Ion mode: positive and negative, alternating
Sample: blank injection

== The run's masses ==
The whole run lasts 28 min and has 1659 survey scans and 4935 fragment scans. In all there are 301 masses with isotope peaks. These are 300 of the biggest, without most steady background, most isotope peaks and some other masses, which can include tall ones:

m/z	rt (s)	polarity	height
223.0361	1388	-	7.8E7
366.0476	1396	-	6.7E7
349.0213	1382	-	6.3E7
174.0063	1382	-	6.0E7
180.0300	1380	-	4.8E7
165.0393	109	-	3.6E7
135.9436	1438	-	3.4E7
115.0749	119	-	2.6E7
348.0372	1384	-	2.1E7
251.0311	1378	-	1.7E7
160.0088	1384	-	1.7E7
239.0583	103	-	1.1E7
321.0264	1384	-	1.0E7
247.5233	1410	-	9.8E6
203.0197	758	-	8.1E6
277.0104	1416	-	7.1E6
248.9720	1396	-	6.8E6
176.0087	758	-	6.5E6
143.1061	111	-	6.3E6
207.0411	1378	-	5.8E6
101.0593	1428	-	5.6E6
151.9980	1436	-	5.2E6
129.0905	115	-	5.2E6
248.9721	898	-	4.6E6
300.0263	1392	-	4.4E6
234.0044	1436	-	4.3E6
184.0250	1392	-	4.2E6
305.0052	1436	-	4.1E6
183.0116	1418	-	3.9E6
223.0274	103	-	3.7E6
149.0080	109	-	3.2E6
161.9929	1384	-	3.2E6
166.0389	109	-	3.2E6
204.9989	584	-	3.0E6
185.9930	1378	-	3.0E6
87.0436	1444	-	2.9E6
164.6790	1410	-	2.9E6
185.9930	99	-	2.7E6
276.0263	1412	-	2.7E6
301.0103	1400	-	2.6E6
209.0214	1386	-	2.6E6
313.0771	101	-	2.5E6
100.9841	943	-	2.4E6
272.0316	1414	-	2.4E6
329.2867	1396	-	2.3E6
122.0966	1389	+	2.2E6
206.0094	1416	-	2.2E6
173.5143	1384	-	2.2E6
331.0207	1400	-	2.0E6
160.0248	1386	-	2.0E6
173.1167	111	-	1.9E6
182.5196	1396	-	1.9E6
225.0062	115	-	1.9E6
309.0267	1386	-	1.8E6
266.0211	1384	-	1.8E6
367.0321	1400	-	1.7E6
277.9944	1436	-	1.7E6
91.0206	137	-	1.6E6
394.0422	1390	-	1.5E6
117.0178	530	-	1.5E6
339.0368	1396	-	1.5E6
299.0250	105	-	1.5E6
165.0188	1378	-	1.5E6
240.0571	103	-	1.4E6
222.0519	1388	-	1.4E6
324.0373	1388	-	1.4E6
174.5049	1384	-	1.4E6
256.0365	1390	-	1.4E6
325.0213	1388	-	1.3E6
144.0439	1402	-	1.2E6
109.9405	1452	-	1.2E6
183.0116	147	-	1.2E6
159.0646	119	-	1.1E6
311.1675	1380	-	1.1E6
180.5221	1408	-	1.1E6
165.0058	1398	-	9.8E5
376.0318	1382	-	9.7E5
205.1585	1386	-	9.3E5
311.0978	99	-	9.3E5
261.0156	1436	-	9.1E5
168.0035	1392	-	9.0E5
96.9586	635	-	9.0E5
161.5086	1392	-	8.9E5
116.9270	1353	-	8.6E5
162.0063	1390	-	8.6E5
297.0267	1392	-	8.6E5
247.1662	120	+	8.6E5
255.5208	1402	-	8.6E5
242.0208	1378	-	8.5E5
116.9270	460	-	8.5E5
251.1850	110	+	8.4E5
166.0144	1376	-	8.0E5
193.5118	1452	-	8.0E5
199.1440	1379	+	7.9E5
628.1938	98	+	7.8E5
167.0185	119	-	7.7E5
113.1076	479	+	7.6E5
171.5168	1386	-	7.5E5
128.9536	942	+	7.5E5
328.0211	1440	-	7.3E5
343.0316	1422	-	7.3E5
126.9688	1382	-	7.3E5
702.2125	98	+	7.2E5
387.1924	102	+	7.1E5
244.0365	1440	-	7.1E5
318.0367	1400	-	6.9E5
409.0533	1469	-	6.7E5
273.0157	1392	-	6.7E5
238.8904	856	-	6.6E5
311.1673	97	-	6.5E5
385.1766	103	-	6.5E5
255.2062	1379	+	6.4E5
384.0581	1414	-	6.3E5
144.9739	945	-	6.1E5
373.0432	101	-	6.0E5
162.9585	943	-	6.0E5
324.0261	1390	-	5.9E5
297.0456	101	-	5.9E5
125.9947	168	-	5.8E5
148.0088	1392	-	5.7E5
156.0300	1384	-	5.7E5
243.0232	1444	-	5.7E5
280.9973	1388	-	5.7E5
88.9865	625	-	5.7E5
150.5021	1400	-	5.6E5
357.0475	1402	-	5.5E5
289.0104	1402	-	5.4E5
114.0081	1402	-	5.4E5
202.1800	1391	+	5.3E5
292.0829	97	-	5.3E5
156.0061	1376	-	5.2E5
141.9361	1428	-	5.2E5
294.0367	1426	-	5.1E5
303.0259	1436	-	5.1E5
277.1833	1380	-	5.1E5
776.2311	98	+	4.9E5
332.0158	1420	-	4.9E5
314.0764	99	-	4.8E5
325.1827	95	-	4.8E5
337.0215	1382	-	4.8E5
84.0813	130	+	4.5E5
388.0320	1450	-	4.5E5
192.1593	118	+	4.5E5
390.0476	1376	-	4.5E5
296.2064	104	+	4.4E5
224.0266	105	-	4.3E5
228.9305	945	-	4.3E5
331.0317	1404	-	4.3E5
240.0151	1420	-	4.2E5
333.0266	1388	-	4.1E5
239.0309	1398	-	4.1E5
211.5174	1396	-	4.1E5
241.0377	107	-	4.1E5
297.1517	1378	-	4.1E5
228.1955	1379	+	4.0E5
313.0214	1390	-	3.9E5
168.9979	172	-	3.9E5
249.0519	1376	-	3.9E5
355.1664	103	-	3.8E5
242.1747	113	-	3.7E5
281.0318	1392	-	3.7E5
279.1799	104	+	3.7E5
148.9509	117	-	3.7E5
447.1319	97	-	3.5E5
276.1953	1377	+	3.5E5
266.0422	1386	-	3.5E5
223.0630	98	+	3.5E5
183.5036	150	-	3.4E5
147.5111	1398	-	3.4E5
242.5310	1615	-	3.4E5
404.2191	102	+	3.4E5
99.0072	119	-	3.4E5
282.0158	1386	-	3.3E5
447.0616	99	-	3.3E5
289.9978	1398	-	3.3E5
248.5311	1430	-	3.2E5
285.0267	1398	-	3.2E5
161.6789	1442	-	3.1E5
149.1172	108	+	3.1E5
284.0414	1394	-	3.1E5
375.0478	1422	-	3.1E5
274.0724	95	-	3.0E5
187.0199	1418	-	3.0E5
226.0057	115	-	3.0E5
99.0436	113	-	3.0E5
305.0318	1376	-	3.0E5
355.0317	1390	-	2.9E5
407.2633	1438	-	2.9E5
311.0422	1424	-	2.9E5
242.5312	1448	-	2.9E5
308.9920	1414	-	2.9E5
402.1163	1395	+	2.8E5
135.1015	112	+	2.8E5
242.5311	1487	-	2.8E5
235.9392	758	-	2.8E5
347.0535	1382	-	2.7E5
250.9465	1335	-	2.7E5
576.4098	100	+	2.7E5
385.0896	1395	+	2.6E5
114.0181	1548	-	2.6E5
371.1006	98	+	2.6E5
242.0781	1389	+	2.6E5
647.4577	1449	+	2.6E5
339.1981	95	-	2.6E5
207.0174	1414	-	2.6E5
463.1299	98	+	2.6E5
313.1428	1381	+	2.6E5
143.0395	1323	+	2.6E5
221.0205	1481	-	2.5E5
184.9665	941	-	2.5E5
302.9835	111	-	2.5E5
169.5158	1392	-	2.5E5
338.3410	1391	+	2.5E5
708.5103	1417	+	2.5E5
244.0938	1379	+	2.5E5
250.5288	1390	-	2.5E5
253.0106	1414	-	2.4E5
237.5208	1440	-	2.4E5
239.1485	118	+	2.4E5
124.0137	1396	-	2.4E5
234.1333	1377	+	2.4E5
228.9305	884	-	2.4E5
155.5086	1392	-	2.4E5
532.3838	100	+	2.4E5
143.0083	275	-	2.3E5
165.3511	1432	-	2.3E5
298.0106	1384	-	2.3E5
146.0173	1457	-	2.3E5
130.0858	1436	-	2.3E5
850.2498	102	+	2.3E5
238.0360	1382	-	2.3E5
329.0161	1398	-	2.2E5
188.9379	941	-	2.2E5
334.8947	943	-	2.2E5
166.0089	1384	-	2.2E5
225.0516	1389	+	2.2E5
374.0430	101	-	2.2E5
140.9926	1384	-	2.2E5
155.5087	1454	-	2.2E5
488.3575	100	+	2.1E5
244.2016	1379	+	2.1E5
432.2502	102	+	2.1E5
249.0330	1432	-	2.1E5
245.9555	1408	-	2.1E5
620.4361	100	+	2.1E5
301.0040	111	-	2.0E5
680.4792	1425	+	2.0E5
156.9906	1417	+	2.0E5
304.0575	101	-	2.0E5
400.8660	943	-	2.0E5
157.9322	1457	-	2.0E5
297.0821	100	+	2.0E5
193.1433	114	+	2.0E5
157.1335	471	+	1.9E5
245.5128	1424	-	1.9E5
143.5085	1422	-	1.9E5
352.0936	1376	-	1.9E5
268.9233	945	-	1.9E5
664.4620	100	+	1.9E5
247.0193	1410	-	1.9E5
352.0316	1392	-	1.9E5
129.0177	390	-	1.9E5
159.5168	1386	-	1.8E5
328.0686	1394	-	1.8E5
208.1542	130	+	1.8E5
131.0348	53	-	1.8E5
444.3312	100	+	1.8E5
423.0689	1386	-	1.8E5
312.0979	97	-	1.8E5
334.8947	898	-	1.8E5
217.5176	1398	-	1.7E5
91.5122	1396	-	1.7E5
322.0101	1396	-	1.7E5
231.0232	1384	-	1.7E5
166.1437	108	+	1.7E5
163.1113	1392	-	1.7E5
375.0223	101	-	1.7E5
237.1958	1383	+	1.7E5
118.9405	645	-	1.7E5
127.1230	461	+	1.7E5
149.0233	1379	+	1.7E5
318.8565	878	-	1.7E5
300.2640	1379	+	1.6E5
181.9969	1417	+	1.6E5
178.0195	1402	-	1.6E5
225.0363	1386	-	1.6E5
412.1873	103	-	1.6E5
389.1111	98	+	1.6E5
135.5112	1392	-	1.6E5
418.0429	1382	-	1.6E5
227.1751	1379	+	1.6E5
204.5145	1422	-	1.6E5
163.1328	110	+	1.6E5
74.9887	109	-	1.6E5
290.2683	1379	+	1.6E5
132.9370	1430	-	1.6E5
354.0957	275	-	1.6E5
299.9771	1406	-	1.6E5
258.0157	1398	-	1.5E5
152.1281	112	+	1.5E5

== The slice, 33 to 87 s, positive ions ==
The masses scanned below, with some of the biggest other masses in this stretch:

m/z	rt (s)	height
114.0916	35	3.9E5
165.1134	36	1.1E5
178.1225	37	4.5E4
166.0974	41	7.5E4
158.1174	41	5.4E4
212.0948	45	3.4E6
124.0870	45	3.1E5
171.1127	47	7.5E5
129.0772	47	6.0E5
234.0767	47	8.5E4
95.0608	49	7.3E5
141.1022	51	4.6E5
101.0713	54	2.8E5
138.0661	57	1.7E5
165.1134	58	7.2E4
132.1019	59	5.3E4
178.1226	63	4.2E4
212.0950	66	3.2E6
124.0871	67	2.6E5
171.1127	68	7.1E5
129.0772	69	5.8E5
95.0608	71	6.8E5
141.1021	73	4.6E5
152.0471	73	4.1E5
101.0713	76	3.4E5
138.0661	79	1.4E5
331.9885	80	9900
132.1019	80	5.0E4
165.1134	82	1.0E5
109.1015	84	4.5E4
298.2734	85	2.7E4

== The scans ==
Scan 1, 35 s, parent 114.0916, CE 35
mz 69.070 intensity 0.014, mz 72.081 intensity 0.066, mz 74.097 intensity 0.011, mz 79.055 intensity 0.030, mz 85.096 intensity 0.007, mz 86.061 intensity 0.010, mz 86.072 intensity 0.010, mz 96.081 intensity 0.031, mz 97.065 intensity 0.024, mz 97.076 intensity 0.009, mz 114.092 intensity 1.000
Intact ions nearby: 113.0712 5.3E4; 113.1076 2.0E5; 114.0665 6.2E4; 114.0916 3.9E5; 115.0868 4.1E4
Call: Ion formula C6H12NO+; adduct and structure open.
Peaks: 69.070: C5H9+ loss of CH3NO; 72.081: C4H10N+ loss of C2H2O; 79.055: C6H7+ loss of H2O + NH3; 86.061: C4H8NO+ loss of C2H4; 96.081: C6H10N+ loss of H2O; 97.065: C6H9O+ loss of NH3; 114.092: precursor

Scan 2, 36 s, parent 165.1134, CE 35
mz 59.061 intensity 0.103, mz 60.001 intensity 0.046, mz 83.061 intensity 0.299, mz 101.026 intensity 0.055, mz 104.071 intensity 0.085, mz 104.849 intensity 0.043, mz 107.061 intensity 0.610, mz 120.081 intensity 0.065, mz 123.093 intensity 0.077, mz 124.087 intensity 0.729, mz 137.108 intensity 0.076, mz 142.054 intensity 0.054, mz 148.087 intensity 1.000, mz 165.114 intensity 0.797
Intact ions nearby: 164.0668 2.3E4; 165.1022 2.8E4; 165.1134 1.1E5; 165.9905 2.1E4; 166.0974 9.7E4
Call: Ion formula C8H13N4+; adduct and structure open.
Peaks: 59.061: C2H7N2+; 83.061: C4H7N2+ loss of C4H6N2; 107.061: C6H7N2+ loss of C2H6N2; 123.093: C7H11N2+ loss of CH2N2; 124.087: C6H10N3+ loss of C2H3N; 148.087: C8H10N3+ loss of NH3; 165.114: precursor

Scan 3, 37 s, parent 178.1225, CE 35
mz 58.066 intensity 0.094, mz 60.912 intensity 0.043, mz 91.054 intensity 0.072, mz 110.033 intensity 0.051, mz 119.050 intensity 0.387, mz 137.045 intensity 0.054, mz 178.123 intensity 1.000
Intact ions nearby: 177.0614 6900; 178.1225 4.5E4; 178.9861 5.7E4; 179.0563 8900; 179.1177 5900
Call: Ion formula C11H16NO+; adduct and structure open.
Peaks: 58.066: C3H8N+; 91.054: C7H7+ loss of C4H9NO; 119.050: C8H7O+ loss of C3H9N; 178.123: precursor
Candidates for C11H16NO [M]+, with the chance of each: (3-formylphenyl)methyl-trimethylazanium, C[N+](C)(C)Cc1cccc(C=O)c1 (0.17); (2-formylphenyl)methyl-trimethylazanium, C[N+](C)(C)Cc1ccccc1C=O (0.17); trimethyl(phenacyl)azanium, C[N+](C)(C)CC(=O)c1ccccc1 (0.16); (4-formylphenyl)methyl-trimethylazanium, C[N+](C)(C)Cc1ccc(C=O)cc1 (0.04); none of these (0.46)

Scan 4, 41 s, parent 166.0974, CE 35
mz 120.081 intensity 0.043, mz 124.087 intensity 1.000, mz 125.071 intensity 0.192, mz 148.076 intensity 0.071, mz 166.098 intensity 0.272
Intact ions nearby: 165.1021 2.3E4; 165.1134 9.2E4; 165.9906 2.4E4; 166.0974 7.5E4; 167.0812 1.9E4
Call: C8H12N3O+; most likely C8H11N3O as [M+H]+. No structure assigned.
Peaks: 124.087: C6H10N3+ loss of C2H2O; 125.071: C6H9N2O+ loss of C2H3N; 166.098: precursor

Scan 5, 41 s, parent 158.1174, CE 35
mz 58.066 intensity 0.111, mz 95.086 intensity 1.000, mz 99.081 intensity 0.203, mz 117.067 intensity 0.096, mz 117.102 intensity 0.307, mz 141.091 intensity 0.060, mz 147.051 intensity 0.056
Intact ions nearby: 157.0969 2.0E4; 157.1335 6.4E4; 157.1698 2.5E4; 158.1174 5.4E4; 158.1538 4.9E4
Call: Ion formula C8H16NO2+; adduct and structure open.
Peaks: 95.086: C7H11+ loss of CH5NO2; 99.081: C6H11O+ loss of C2H5NO; 141.091: C8H13O2+ loss of NH3
Candidates for C8H15NO2 [M+H]+, with the chance of each: tranexamic acid, NCC1CCC(C(=O)O)CC1 (0.25); none of these (0.75)

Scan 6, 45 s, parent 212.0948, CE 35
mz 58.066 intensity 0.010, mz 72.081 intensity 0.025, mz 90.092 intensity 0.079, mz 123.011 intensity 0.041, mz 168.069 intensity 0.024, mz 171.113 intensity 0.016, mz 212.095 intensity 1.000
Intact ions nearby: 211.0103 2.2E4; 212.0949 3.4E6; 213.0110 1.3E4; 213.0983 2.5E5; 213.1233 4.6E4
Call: Ion formula C7H18NO4S+; adduct and structure open. Likely class: Organic sulfonic acids and derivatives.
Peaks: 58.066: C3H8N+; 72.081: C4H10N+; 90.092: C4H12NO+; 123.011: C3H7O3S+ loss of C4H11NO; 168.069: C5H14NO3S+ loss of C2H4O; 212.095: precursor

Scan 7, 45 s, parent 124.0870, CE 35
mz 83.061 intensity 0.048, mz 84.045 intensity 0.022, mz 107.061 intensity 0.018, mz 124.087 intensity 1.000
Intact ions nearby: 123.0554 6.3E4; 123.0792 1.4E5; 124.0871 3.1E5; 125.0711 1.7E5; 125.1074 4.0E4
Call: Ion formula C6H10N3+; adduct and structure open. Likely class: Diazines.
Peaks: 83.061: C4H7N2+ loss of C2H3N; 107.061: C6H7N2+ loss of NH3; 124.087: precursor

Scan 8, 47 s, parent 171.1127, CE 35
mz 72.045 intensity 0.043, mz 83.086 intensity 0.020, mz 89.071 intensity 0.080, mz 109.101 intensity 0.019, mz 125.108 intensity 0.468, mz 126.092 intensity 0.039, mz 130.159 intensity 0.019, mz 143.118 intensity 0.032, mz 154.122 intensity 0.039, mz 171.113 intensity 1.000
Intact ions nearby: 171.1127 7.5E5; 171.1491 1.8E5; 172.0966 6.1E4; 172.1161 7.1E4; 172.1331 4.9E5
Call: Ion formula C8H15N2O2+; adduct and structure open.
Peaks: 72.045: C3H6NO+ loss of C5H9NO; 83.086: C6H11+ loss of C2H4N2O2; 89.071: C3H9N2O+ loss of C5H6O; 125.108: C7H13N2+ loss of CH2O2; 126.092: C7H12NO+ loss of CH3NO; 143.118: C7H15N2O+ loss of CO; 171.113: precursor
Candidates for C8H14N2O2 [M+H]+, with the chance of each: 2-methyl-5-propan-2-yl-2,5-dihydropyrazine-3,6-diol, CC1N=C(O)C(C(C)C)N=C1O (0.08); 1,5-diazecane-2,6-dione, O=C1CCCCNC(=O)CCN1 (0.05); none of these (0.87)

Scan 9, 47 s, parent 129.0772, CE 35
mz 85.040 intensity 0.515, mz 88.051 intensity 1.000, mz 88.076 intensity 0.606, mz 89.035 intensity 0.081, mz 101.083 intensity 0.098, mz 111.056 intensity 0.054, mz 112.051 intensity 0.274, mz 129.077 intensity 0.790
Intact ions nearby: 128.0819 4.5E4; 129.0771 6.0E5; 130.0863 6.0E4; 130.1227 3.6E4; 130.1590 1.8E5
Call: Ion formula C4H9N4O+; adduct and structure open. Likely class: Carboxylic acids and derivatives.
Peaks: 85.040: C3H5N2O+ loss of CH4N2; 112.051: C4H6N3O+ loss of NH3; 129.077: precursor

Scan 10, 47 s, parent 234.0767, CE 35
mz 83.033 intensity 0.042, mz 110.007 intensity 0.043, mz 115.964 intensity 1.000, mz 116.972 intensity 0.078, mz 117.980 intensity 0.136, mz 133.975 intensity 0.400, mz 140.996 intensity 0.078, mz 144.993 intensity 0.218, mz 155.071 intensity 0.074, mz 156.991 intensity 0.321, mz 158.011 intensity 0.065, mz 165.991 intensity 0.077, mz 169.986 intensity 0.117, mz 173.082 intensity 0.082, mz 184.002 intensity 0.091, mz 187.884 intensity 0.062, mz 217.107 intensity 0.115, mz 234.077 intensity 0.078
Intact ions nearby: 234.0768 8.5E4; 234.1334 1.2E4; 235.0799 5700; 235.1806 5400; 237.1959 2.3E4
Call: Ion formula C7H17NNaO4S+; adduct and structure open. Another ion of the same compound would help confirm this. Some main peaks are unassigned, so the spectrum may be mixed.

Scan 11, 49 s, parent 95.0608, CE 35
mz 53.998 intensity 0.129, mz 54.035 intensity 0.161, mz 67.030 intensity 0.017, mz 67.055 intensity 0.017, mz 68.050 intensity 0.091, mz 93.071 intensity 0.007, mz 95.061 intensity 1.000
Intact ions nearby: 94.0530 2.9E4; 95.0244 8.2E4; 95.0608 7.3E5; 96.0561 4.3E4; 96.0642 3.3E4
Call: Ion formula C5H7N2+; adduct and structure open.
Peaks: 54.035: C3H4N+ loss of C2H3N; 67.030: C3H3N2+ loss of C2H4; 68.050: C4H6N+ loss of HCN; 95.061: precursor

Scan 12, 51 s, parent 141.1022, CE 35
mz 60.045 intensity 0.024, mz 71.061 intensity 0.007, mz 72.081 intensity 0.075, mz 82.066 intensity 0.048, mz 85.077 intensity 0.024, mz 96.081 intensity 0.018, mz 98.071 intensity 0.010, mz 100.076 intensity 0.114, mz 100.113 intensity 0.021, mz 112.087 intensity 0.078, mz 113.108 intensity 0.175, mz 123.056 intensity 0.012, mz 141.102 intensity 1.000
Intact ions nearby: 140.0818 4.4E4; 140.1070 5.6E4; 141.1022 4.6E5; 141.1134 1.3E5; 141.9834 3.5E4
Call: Ion formula C7H13N2O+; adduct and structure open.
Peaks: 60.045: C2H6NO+ loss of C5H7N; 71.061: C3H7N2+ loss of C4H6O; 72.081: C4H10N+ loss of C3H3NO; 82.066: C5H8N+ loss of C2H5NO; 85.077: C4H9N2+ loss of C3H4O; 96.081: C6H10N+ loss of CH3NO; 100.076: C5H10NO+ loss of C2H3N; 113.108: C6H13N2+ loss of CO; 141.102: precursor

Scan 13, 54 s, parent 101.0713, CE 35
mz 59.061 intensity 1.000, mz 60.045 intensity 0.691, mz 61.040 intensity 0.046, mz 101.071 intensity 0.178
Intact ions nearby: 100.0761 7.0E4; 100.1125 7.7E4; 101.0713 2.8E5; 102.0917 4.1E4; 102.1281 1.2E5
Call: Ion formula C4H9N2O+; adduct and structure open.
Peaks: 59.061: C2H7N2+ loss of C2H2O; 60.045: C2H6NO+ loss of C2H3N; 101.071: precursor

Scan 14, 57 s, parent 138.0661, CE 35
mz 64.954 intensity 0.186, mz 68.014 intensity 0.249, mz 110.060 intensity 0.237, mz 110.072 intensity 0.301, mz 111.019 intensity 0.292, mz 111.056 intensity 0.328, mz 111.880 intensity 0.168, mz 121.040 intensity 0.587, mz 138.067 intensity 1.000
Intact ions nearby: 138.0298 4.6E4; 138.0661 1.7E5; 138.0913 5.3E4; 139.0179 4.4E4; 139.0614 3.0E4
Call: Ion formula C6H8N3O+; adduct and structure open.
Peaks: 68.014: C3H2NO+ loss of C3H6N2; 110.072: C5H8N3+ loss of CO; 111.056: C5H7N2O+ loss of HCN; 121.040: C6H5N2O+ loss of NH3; 138.067: precursor

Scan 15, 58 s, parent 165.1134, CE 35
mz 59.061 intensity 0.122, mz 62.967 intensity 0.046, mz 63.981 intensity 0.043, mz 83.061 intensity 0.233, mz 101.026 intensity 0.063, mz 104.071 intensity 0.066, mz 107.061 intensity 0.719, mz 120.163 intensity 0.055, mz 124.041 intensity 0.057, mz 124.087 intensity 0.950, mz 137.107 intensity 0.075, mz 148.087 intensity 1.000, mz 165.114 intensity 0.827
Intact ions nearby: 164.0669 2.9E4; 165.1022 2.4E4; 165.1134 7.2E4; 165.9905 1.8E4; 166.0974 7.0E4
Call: Ion formula C8H13N4+; adduct and structure open.
Peaks: 59.061: C2H7N2+; 83.061: C4H7N2+ loss of C4H6N2; 107.061: C6H7N2+ loss of C2H6N2; 124.087: C6H10N3+ loss of C2H3N; 148.087: C8H10N3+ loss of NH3; 165.114: precursor

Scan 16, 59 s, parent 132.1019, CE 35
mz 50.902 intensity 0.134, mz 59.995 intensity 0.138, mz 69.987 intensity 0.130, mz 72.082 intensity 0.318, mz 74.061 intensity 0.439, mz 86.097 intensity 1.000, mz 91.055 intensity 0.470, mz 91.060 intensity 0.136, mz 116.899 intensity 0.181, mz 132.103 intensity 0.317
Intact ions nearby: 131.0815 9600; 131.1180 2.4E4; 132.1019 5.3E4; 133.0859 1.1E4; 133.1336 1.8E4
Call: Ion formula C6H14NO2+; adduct and structure open.
Peaks: 72.082: C4H10N+ loss of C2H4O2; 74.061: C3H8NO+ loss of C3H6O; 86.097: C5H12N+ loss of CH2O2; 132.103: precursor
Candidates for C6H13NO2 [M+H]+, with the chance of each: Leucine, CC(C)CC(N)C(=O)O (0.26); Isoleucine, CCC(C)C(N)C(=O)O (0.07); N-Me-Nva-OH.HCl, CCCC(NC)C(=O)O (0.03); none of these (0.64)

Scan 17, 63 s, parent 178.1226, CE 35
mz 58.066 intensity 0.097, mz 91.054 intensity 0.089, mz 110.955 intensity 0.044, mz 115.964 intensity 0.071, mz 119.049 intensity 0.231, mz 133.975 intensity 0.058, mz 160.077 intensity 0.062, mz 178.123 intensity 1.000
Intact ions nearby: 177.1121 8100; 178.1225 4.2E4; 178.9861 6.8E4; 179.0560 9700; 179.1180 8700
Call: Ion formula C11H16NO+; adduct and structure open.
Peaks: 58.066: C3H8N+; 91.054: C7H7+ loss of C4H9NO; 119.049: C8H7O+ loss of C3H9N; 178.123: precursor
Candidates for C11H16NO [M]+, with the chance of each: (3-formylphenyl)methyl-trimethylazanium, C[N+](C)(C)Cc1cccc(C=O)c1 (0.17); (2-formylphenyl)methyl-trimethylazanium, C[N+](C)(C)Cc1ccccc1C=O (0.17); trimethyl(phenacyl)azanium, C[N+](C)(C)CC(=O)c1ccccc1 (0.16); (4-formylphenyl)methyl-trimethylazanium, C[N+](C)(C)Cc1ccc(C=O)cc1 (0.04); none of these (0.46)

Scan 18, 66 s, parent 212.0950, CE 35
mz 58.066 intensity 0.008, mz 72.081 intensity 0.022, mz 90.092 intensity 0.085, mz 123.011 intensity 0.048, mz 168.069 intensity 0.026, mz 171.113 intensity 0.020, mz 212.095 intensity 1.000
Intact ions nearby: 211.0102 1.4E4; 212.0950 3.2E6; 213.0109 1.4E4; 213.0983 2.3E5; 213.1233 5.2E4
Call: Ion formula C7H18NO4S+; adduct and structure open. Likely class: Organic sulfonic acids and derivatives.
Peaks: 58.066: C3H8N+; 72.081: C4H10N+; 90.092: C4H12NO+; 123.011: C3H7O3S+ loss of C4H11NO; 168.069: C5H14NO3S+ loss of C2H4O; 212.095: precursor

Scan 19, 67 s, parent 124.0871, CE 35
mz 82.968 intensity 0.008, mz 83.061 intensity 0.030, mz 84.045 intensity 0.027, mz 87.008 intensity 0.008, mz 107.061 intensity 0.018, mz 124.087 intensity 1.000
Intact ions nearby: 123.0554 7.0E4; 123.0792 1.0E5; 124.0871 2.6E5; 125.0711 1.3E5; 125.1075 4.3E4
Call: Ion formula C6H10N3+; adduct and structure open.
Peaks: 83.061: C4H7N2+ loss of C2H3N; 107.061: C6H7N2+ loss of NH3; 124.087: precursor

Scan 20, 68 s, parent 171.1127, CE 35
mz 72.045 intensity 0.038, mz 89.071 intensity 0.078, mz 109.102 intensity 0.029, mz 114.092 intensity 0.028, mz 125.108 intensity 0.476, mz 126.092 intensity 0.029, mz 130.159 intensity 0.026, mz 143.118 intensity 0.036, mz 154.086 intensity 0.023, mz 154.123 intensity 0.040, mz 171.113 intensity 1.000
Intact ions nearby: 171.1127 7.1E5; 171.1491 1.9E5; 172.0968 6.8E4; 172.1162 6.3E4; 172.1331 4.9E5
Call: Ion formula C8H15N2O2+; adduct and structure open.
Peaks: 72.045: C3H6NO+ loss of C5H9NO; 89.071: C3H9N2O+ loss of C5H6O; 114.092: C6H12NO+ loss of C2H3NO; 125.108: C7H13N2+ loss of CH2O2; 126.092: C7H12NO+ loss of CH3NO; 143.118: C7H15N2O+ loss of CO; 154.086: C8H12NO2+ loss of NH3; 171.113: precursor
Candidates for C8H14N2O2 [M+H]+, with the chance of each: 2-methyl-5-propan-2-yl-2,5-dihydropyrazine-3,6-diol, CC1N=C(O)C(C(C)C)N=C1O (0.08); 1,5-diazecane-2,6-dione, O=C1CCCCNC(=O)CCN1 (0.05); none of these (0.87)

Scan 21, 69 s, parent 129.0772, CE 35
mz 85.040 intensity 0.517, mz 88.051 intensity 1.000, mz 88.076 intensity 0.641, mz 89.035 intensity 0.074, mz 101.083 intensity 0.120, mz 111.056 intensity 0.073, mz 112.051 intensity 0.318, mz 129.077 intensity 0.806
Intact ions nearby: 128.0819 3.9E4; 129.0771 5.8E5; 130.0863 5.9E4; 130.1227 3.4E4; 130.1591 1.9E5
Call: Ion formula C4H9N4O+; adduct and structure open. Likely class: Carboxylic acids and derivatives.
Peaks: 85.040: C3H5N2O+ loss of CH4N2; 112.051: C4H6N3O+ loss of NH3; 129.077: precursor

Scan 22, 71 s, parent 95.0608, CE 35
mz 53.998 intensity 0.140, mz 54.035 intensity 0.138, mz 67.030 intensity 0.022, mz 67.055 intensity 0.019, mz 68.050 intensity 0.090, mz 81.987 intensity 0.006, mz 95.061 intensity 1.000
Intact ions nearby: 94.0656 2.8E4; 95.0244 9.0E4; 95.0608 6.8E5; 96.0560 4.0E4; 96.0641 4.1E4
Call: Ion formula C5H7N2+; adduct and structure open.
Peaks: 54.035: C3H4N+ loss of C2H3N; 67.030: C3H3N2+ loss of C2H4; 68.050: C4H6N+ loss of HCN; 95.061: precursor

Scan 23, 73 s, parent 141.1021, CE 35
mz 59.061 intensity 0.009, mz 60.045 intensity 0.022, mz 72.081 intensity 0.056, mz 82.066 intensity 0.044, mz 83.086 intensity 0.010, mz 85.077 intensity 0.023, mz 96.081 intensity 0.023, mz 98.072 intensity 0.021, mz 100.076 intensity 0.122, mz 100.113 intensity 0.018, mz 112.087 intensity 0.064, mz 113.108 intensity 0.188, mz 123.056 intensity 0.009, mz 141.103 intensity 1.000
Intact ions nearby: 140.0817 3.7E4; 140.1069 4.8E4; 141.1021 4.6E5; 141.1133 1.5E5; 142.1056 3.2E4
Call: Ion formula C7H13N2O+; adduct and structure open.
Peaks: 59.061: C2H7N2+ loss of C5H6O; 60.045: C2H6NO+ loss of C5H7N; 72.081: C4H10N+ loss of C3H3NO; 82.066: C5H8N+ loss of C2H5NO; 83.086: C6H11+ loss of CH2N2O; 85.077: C4H9N2+ loss of C3H4O; 96.081: C6H10N+ loss of CH3NO; 100.076: C5H10NO+ loss of C2H3N; 113.108: C6H13N2+ loss of CO; 141.103: precursor

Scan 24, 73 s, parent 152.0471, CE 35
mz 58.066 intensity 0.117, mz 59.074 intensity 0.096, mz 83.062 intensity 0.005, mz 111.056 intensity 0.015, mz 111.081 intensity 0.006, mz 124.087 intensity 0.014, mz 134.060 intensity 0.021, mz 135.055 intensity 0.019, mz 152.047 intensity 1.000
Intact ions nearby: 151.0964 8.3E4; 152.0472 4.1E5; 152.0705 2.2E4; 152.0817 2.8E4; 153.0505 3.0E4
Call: Ion formula C6H11KNO+; adduct and structure open. Another ion of the same compound would help confirm this.
Peaks: 58.066: C3H8N+ loss of C3H3KO; 152.047: precursor

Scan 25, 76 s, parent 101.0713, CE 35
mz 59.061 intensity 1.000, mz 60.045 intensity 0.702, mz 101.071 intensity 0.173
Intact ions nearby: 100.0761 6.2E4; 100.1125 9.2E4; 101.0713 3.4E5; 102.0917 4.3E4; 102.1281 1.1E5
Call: Ion formula C4H9N2O+; adduct and structure open.
Peaks: 59.061: C2H7N2+ loss of C2H2O; 60.045: C2H6NO+ loss of C2H3N; 101.071: precursor

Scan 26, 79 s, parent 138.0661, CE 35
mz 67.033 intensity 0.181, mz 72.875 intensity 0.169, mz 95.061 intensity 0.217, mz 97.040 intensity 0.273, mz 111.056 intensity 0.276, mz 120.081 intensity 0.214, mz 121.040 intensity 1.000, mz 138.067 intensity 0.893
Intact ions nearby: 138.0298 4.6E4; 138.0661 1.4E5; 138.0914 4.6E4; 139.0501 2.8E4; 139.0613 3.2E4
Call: Ion formula C6H8N3O+; adduct and structure open.
Peaks: 95.061: C5H7N2+ loss of HNCO; 97.040: C4H5N2O+ loss of C2H3N; 111.056: C5H7N2O+ loss of HCN; 121.040: C6H5N2O+ loss of NH3; 138.067: precursor
Candidates for C6H7N3O [M+H]+, with the chance of each: 6-aminonicotinamide, NC(=O)c1ccc(N)nc1 (0.29); isoniazid, NNC(=O)c1ccncc1 (0.04); 2-methylpyrimidine-5-carboxamide, Cc1ncc(C(N)=O)cn1 (0.04); none of these (0.63)

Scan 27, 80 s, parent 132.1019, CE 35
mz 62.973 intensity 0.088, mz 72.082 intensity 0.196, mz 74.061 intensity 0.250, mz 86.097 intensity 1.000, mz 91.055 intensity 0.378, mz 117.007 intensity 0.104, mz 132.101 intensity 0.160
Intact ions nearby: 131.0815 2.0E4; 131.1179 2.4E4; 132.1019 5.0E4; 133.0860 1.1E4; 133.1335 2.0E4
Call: Ion formula C6H14NO2+; adduct and structure open.
Peaks: 72.082: C4H10N+ loss of C2H4O2; 74.061: C3H8NO+ loss of C3H6O; 86.097: C5H12N+ loss of CH2O2; 132.101: precursor
Candidates for C6H13NO2 [M+H]+, with the chance of each: Leucine, CC(C)CC(N)C(=O)O (0.26); Isoleucine, CCC(C)C(N)C(=O)O (0.05); none of these (0.69)

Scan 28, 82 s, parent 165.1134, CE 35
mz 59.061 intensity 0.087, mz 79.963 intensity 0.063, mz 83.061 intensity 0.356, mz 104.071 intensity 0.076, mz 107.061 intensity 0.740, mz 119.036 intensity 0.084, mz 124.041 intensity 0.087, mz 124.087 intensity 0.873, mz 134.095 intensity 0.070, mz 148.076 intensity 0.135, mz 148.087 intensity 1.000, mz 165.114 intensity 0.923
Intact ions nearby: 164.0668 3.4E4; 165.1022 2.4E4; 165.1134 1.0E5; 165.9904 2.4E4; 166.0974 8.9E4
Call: Ion formula C8H13N4+; adduct and structure open.
Peaks: 59.061: C2H7N2+; 83.061: C4H7N2+ loss of C4H6N2; 107.061: C6H7N2+ loss of C2H6N2; 124.087: C6H10N3+ loss of C2H3N; 148.087: C8H10N3+ loss of NH3; 165.114: precursor

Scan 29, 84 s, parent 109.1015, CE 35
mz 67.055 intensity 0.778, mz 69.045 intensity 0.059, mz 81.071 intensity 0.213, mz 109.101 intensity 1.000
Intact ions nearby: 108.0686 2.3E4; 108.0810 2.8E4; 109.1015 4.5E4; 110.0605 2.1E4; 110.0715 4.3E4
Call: Ion formula C8H13+; adduct and structure open.
Peaks: 67.055: C5H7+ loss of C3H6; 81.071: C6H9+ loss of C2H4; 109.101: precursor

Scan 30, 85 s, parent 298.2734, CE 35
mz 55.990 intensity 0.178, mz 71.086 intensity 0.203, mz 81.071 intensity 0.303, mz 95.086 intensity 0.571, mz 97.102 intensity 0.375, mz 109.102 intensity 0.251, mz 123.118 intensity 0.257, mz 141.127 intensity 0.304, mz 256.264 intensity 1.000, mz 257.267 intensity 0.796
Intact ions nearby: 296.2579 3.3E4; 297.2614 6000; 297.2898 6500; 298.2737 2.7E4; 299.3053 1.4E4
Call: Ion formula C18H36NO2+; adduct and structure open.
Peaks: 71.086: C5H11+; 81.071: C6H9+; 95.086: C7H11+; 97.102: C7H13+; 109.102: C8H13+; 123.118: C9H15+; 141.127: C9H17O+; 256.264: C16H34NO+ loss of C2H2O

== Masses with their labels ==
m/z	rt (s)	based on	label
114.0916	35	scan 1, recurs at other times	C6H12NO+ (perhaps background, or a peak's tail)
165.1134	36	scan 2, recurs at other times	C8H13N4+ (perhaps background, or a peak's tail)
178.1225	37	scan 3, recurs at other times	C11H16NO+ (perhaps background, or a peak's tail)
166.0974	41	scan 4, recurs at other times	probably C8H11N3O [M+H]+ (perhaps background, or a peak's tail)
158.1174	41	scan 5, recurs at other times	C8H16NO2+ (perhaps background, or a peak's tail)
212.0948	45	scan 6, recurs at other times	C7H18NO4S+ (perhaps background, or a peak's tail)
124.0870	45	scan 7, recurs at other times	C6H10N3+ (perhaps background, or a peak's tail)
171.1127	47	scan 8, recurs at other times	C8H15N2O2+ (perhaps background, or a peak's tail)
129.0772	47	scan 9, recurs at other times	C4H9N4O+ (perhaps background, or a peak's tail)
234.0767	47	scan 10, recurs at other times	probably C7H17NNaO4S+ (the spectrum may be mixed) (perhaps background, or a peak's tail)
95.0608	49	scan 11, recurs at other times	C5H7N2+ (perhaps background, or a peak's tail)
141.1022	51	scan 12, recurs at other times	C7H13N2O+ (perhaps background, or a peak's tail)
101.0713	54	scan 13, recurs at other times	C4H9N2O+ (perhaps background, or a peak's tail)
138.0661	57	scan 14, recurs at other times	C6H8N3O+ (perhaps background, or a peak's tail)
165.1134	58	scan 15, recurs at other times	C8H13N4+ (perhaps background, or a peak's tail)
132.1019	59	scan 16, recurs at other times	C6H14NO2+ (perhaps background, or a peak's tail)
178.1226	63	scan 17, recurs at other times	C11H16NO+ (perhaps background, or a peak's tail)
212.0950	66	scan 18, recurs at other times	C7H18NO4S+ (perhaps background, or a peak's tail)
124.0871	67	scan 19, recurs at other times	C6H10N3+ (perhaps background, or a peak's tail)
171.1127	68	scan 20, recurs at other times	C8H15N2O2+ (perhaps background, or a peak's tail)
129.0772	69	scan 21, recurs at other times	C4H9N4O+ (perhaps background, or a peak's tail)
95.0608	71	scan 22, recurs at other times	C5H7N2+ (perhaps background, or a peak's tail)
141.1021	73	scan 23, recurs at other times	C7H13N2O+ (perhaps background, or a peak's tail)
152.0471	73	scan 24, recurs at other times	probably C6H11KNO+ (perhaps background, or a peak's tail)
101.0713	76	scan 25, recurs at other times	C4H9N2O+ (perhaps background, or a peak's tail)
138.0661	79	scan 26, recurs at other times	C6H8N3O+ (perhaps background, or a peak's tail)
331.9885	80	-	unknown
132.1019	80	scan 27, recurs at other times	C6H14NO2+ (perhaps background, or a peak's tail)
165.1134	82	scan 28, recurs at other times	C8H13N4+ (perhaps background, or a peak's tail)
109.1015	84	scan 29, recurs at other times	C8H13+ (perhaps background, or a peak's tail)
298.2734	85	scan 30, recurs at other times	C18H36NO2+ (perhaps background, or a peak's tail)